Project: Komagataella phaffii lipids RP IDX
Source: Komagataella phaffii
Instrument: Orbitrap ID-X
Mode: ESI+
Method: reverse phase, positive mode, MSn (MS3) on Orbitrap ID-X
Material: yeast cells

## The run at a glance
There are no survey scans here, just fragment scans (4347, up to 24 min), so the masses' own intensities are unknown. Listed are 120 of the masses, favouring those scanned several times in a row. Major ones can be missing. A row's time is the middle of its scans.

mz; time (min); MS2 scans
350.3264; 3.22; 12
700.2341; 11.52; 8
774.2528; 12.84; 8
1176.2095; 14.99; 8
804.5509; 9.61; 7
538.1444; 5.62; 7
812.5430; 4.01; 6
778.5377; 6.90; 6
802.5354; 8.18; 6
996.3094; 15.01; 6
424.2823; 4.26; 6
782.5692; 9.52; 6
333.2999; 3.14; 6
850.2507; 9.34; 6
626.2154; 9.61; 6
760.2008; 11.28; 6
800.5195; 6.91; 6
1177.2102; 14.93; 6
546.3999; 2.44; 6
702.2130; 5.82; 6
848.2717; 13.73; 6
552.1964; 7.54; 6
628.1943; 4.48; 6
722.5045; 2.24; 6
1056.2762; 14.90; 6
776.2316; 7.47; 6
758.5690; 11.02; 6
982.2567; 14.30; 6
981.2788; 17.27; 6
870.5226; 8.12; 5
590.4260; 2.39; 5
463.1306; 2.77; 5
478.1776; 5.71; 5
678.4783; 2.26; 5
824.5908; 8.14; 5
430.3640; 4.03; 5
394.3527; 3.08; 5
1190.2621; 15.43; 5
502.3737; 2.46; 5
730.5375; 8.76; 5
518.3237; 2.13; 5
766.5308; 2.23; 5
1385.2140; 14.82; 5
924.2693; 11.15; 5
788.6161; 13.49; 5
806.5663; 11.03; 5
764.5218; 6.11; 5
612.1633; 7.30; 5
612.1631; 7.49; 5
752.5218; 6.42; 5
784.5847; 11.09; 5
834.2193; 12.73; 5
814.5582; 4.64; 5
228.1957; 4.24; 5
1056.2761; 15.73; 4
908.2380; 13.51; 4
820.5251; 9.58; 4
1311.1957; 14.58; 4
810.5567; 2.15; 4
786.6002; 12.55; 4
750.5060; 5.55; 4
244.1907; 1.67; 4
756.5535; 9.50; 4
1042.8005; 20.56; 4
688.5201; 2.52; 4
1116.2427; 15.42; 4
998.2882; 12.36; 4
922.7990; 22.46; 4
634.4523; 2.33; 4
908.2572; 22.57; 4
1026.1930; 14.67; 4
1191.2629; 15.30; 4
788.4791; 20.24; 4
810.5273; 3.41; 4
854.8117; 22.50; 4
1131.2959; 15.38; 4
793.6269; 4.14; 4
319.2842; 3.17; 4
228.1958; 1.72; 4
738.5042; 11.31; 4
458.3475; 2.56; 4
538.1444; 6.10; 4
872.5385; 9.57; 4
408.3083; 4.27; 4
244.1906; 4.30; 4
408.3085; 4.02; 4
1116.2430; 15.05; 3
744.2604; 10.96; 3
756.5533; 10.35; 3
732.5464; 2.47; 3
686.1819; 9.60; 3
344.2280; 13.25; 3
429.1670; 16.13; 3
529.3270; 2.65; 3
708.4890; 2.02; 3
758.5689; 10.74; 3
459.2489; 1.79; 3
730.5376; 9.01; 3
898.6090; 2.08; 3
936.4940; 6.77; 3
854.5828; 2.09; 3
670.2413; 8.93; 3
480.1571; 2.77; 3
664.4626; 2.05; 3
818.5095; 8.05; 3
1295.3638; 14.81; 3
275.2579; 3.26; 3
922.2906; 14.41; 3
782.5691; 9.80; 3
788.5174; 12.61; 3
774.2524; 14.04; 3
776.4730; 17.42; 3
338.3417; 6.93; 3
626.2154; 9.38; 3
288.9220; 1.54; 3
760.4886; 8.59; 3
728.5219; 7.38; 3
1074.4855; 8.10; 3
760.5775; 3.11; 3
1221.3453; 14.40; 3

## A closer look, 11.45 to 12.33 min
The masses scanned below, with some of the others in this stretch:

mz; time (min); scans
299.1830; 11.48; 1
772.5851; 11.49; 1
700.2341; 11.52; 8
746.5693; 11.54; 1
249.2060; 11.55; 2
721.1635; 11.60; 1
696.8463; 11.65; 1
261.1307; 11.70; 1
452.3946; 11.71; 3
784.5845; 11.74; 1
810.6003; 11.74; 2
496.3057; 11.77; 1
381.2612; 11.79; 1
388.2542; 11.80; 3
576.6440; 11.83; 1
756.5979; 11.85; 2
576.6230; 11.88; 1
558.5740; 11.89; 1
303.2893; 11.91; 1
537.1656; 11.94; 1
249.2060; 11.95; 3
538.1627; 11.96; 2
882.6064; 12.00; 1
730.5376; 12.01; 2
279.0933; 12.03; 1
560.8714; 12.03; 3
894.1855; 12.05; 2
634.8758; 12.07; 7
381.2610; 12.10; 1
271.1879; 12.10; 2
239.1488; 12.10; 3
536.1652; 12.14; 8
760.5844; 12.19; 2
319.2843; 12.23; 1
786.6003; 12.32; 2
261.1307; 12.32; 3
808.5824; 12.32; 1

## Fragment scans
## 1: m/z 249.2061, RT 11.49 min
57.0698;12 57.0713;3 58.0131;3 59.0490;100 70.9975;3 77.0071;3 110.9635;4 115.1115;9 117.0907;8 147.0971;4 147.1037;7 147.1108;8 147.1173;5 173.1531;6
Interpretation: Ion C13H29O4+, likely [M+H]+ of C13H28O4; structure open. Confidence 0.97. Likely class: Organooxygen compounds.
Annotated peaks:
- 173.1531 C10H21O2+
- 147.1173 C11H15+
- 117.0907 C6H13O2+
- 115.1115 C7H15O+
- 59.0490 C3H7O+
- 57.0698 C4H9+
Chance of each structure for C13H28O4 [M+H]+:
- Tri(propylene glycol) butyl ether, CCCCOCC(C)OCC(C)OCC(C)O, p=0.11
- 2-[2-(2-butoxypropoxy)propoxy]propan-1-ol, CCCCOC(C)COC(C)COC(C)CO, p=0.04
- 3-[3-(3-butoxypropoxy)propoxy]propan-1-ol, CCCCOCCCOCCCOCCCO, p=0.03
- other, p=0.82

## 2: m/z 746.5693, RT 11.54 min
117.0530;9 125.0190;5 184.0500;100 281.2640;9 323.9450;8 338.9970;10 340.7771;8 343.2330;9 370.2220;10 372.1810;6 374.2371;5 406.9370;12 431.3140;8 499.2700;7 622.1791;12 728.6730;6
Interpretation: Best ion formula, uncertain: C41H81NO8P+. Confidence 0.68.

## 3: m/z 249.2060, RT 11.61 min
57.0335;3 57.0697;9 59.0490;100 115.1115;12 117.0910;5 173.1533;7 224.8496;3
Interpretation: Ion C13H29O4+, likely [M+H]+ of C13H28O4; structure open. Confidence 0.99. Likely class: Organooxygen compounds.
Annotated peaks:
- 173.1533 C10H21O2+
- 117.0910 C6H13O2+
- 115.1115 C7H15O+
- 59.0490 C3H7O+
- 57.0697 C4H9+
Chance of each structure for C13H28O4 [M+H]+:
- Tri(propylene glycol) butyl ether, CCCCOCC(C)OCC(C)OCC(C)O, p=0.11
- 2-[2-(2-butoxypropoxy)propoxy]propan-1-ol, CCCCOC(C)COC(C)COC(C)CO, p=0.04
- 3-[3-(3-butoxypropoxy)propoxy]propan-1-ol, CCCCOCCCOCCCOCCCO, p=0.03
- other, p=0.82

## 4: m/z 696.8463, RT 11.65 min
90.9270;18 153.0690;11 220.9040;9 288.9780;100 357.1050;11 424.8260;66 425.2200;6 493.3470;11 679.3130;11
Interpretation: Likely inorganic or metal-containing ion. Confidence 0.65.

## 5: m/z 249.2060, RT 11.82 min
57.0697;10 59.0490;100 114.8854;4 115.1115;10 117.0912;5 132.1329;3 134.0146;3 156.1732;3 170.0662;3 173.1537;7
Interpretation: Ion C13H29O4+, likely [M+H]+ of C13H28O4; structure open. Confidence 0.99. Likely class: Organooxygen compounds.
Annotated peaks:
- 173.1537 C10H21O2+
- 117.0912 C6H13O2+
- 115.1115 C7H15O+
- 59.0490 C3H7O+
- 57.0697 C4H9+
Chance of each structure for C13H28O4 [M+H]+:
- Tri(propylene glycol) butyl ether, CCCCOCC(C)OCC(C)OCC(C)O, p=0.11
- 2-[2-(2-butoxypropoxy)propoxy]propan-1-ol, CCCCOC(C)COC(C)COC(C)CO, p=0.04
- 3-[3-(3-butoxypropoxy)propoxy]propan-1-ol, CCCCOCCCOCCCOCCCO, p=0.03
- other, p=0.82

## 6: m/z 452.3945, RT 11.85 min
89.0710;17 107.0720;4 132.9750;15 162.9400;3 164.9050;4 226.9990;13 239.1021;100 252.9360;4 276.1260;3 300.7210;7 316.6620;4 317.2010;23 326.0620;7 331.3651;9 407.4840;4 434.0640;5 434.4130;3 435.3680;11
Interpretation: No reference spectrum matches. Formula: undetermined. Mass differences fit NH3 to 435.3680. By mass alone: 89.0710 C3H9N2O+.

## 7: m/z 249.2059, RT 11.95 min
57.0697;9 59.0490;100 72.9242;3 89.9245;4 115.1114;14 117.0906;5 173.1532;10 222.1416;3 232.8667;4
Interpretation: Ion C13H29O4+, likely [M+H]+ of C13H28O4; structure open. Confidence 0.99. Likely class: Organooxygen compounds.
Annotated peaks:
- 173.1532 C10H21O2+
- 117.0906 C6H13O2+
- 115.1114 C7H15O+
- 59.0490 C3H7O+
- 57.0697 C4H9+
Chance of each structure for C13H28O4 [M+H]+:
- Tri(propylene glycol) butyl ether, CCCCOCC(C)OCC(C)OCC(C)O, p=0.11
- 2-[2-(2-butoxypropoxy)propoxy]propan-1-ol, CCCCOC(C)COC(C)COC(C)CO, p=0.04
- 3-[3-(3-butoxypropoxy)propoxy]propan-1-ol, CCCCOCCCOCCCOCCCO, p=0.03
- other, p=0.82

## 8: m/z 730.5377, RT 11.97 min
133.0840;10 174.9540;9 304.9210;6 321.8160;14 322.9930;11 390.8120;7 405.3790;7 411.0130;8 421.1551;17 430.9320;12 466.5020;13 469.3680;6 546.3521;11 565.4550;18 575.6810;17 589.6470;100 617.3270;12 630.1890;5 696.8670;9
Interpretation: Best ion formula, uncertain: C40H77NO8P+. Some main peaks are unassigned, so the spectrum may be mixed.

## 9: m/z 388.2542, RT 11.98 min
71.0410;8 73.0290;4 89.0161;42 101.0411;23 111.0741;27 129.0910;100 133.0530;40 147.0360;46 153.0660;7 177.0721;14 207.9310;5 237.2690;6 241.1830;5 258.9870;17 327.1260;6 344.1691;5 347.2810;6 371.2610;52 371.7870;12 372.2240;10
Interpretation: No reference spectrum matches. Formula: undetermined. By mass alone: 153.0660 C7H9N2O2+, 129.0910 C7H13O2+.

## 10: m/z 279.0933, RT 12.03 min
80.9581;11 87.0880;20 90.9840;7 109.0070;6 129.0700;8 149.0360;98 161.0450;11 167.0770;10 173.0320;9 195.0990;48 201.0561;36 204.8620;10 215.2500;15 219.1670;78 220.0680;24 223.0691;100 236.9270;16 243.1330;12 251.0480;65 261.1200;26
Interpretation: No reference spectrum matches. Formula: undetermined.

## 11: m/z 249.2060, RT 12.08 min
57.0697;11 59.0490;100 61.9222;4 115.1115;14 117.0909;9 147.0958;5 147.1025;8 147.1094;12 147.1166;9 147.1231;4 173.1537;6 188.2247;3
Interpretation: Ion C13H29O4+, likely [M+H]+ of C13H28O4; structure open. Confidence 0.96. Likely class: Organooxygen compounds.
Annotated peaks:
- 173.1537 C10H21O2+
- 147.1166 C11H15+
- 117.0909 C6H13O2+
- 115.1115 C7H15O+
- 59.0490 C3H7O+
- 57.0697 C4H9+
Chance of each structure for C13H28O4 [M+H]+:
- Tri(propylene glycol) butyl ether, CCCCOCC(C)OCC(C)OCC(C)O, p=0.11
- 2-[2-(2-butoxypropoxy)propoxy]propan-1-ol, CCCCOC(C)COC(C)COC(C)CO, p=0.04
- 3-[3-(3-butoxypropoxy)propoxy]propan-1-ol, CCCCOCCCOCCCOCCCO, p=0.03
- other, p=0.82

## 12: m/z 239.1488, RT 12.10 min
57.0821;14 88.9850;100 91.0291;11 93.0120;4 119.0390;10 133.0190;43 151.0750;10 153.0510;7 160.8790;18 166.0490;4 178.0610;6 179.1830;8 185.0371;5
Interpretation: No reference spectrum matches. Formula: undetermined. By mass alone: 91.0291 C5H3N2+.

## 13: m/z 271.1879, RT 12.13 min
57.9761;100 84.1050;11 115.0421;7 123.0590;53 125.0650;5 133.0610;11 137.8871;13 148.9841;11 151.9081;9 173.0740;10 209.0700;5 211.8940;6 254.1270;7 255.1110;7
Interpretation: Composition C13H28NaO4+; not identified further. This ion alone may not settle the call. Some main peaks are unassigned, so the spectrum may be mixed.

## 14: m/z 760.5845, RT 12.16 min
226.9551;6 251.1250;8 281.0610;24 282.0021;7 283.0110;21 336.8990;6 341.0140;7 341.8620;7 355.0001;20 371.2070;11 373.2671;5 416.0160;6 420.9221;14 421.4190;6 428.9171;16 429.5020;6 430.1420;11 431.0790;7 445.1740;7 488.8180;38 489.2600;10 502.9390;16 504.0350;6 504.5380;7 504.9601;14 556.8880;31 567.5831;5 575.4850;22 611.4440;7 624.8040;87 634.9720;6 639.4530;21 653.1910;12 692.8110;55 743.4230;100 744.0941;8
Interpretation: Best ion formula, uncertain: C42H83NO8P+. Some main peaks are unassigned, so the spectrum may be mixed.

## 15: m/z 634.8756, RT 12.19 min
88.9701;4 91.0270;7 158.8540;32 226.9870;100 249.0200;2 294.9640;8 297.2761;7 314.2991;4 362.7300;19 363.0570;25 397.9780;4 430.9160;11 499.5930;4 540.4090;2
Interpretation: Likely salt cluster ion. Confidence 0.65.

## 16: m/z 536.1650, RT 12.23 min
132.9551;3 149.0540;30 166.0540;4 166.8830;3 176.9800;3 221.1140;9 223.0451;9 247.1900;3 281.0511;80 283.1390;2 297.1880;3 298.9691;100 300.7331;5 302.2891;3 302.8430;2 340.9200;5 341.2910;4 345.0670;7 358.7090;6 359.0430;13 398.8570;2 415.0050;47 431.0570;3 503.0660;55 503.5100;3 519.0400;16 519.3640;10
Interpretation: Likely siloxane background ion. This scan alone may not settle the call. Confidence 0.93.

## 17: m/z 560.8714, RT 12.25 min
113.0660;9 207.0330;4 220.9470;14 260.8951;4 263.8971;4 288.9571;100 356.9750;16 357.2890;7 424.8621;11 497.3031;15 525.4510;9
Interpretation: Likely inorganic or metal-containing ion. Confidence 0.65.

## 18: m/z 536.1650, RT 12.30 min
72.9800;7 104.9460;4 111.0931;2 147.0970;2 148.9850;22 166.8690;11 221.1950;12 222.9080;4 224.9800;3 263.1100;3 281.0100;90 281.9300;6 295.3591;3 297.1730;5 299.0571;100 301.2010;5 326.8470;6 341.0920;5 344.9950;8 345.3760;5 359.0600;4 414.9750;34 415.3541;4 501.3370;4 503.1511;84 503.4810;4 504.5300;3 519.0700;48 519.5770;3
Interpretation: Likely siloxane background ion. This scan alone may not settle the call. Confidence 0.93.

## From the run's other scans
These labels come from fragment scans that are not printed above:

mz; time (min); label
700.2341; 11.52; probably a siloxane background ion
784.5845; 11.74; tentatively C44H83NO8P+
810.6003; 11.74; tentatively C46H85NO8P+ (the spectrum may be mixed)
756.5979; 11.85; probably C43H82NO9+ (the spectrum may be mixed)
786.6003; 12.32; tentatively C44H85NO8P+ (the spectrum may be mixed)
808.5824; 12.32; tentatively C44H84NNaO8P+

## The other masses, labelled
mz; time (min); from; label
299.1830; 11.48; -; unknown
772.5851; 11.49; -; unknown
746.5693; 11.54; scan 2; tentatively C41H81NO8P+
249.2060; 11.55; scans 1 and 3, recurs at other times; probably C13H28O4 [M+H]+ (perhaps background, or a peak's tail)
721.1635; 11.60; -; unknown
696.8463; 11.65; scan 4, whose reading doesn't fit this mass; unknown
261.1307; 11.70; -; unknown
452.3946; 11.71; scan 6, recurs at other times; unknown (perhaps background, or a peak's tail)
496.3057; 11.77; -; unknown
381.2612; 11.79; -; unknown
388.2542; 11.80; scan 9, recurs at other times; unknown (perhaps background, or a peak's tail)
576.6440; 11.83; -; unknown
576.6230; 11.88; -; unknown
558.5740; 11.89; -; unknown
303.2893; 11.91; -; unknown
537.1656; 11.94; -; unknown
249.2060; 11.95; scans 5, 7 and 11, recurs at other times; probably C13H28O4 [M+H]+ (perhaps background, or a peak's tail)
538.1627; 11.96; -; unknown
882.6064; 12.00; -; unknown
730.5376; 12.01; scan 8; tentatively C40H77NO8P+ (the spectrum may be mixed)
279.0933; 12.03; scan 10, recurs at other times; unknown (perhaps background, or a peak's tail)
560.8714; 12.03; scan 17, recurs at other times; probably an inorganic or metal-containing ion (perhaps background, or a peak's tail)
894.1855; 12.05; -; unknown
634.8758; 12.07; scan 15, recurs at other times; probably a salt cluster ion (perhaps background, or a peak's tail)
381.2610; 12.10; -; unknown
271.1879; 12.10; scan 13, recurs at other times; probably C13H28NaO4+ (the spectrum may be mixed) (perhaps background, or a peak's tail)
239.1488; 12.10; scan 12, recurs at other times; unknown (perhaps background, or a peak's tail)
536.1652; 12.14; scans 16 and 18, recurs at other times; probably a siloxane background ion (perhaps background, or a peak's tail)
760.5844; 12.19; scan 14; tentatively C42H83NO8P+ (the spectrum may be mixed)
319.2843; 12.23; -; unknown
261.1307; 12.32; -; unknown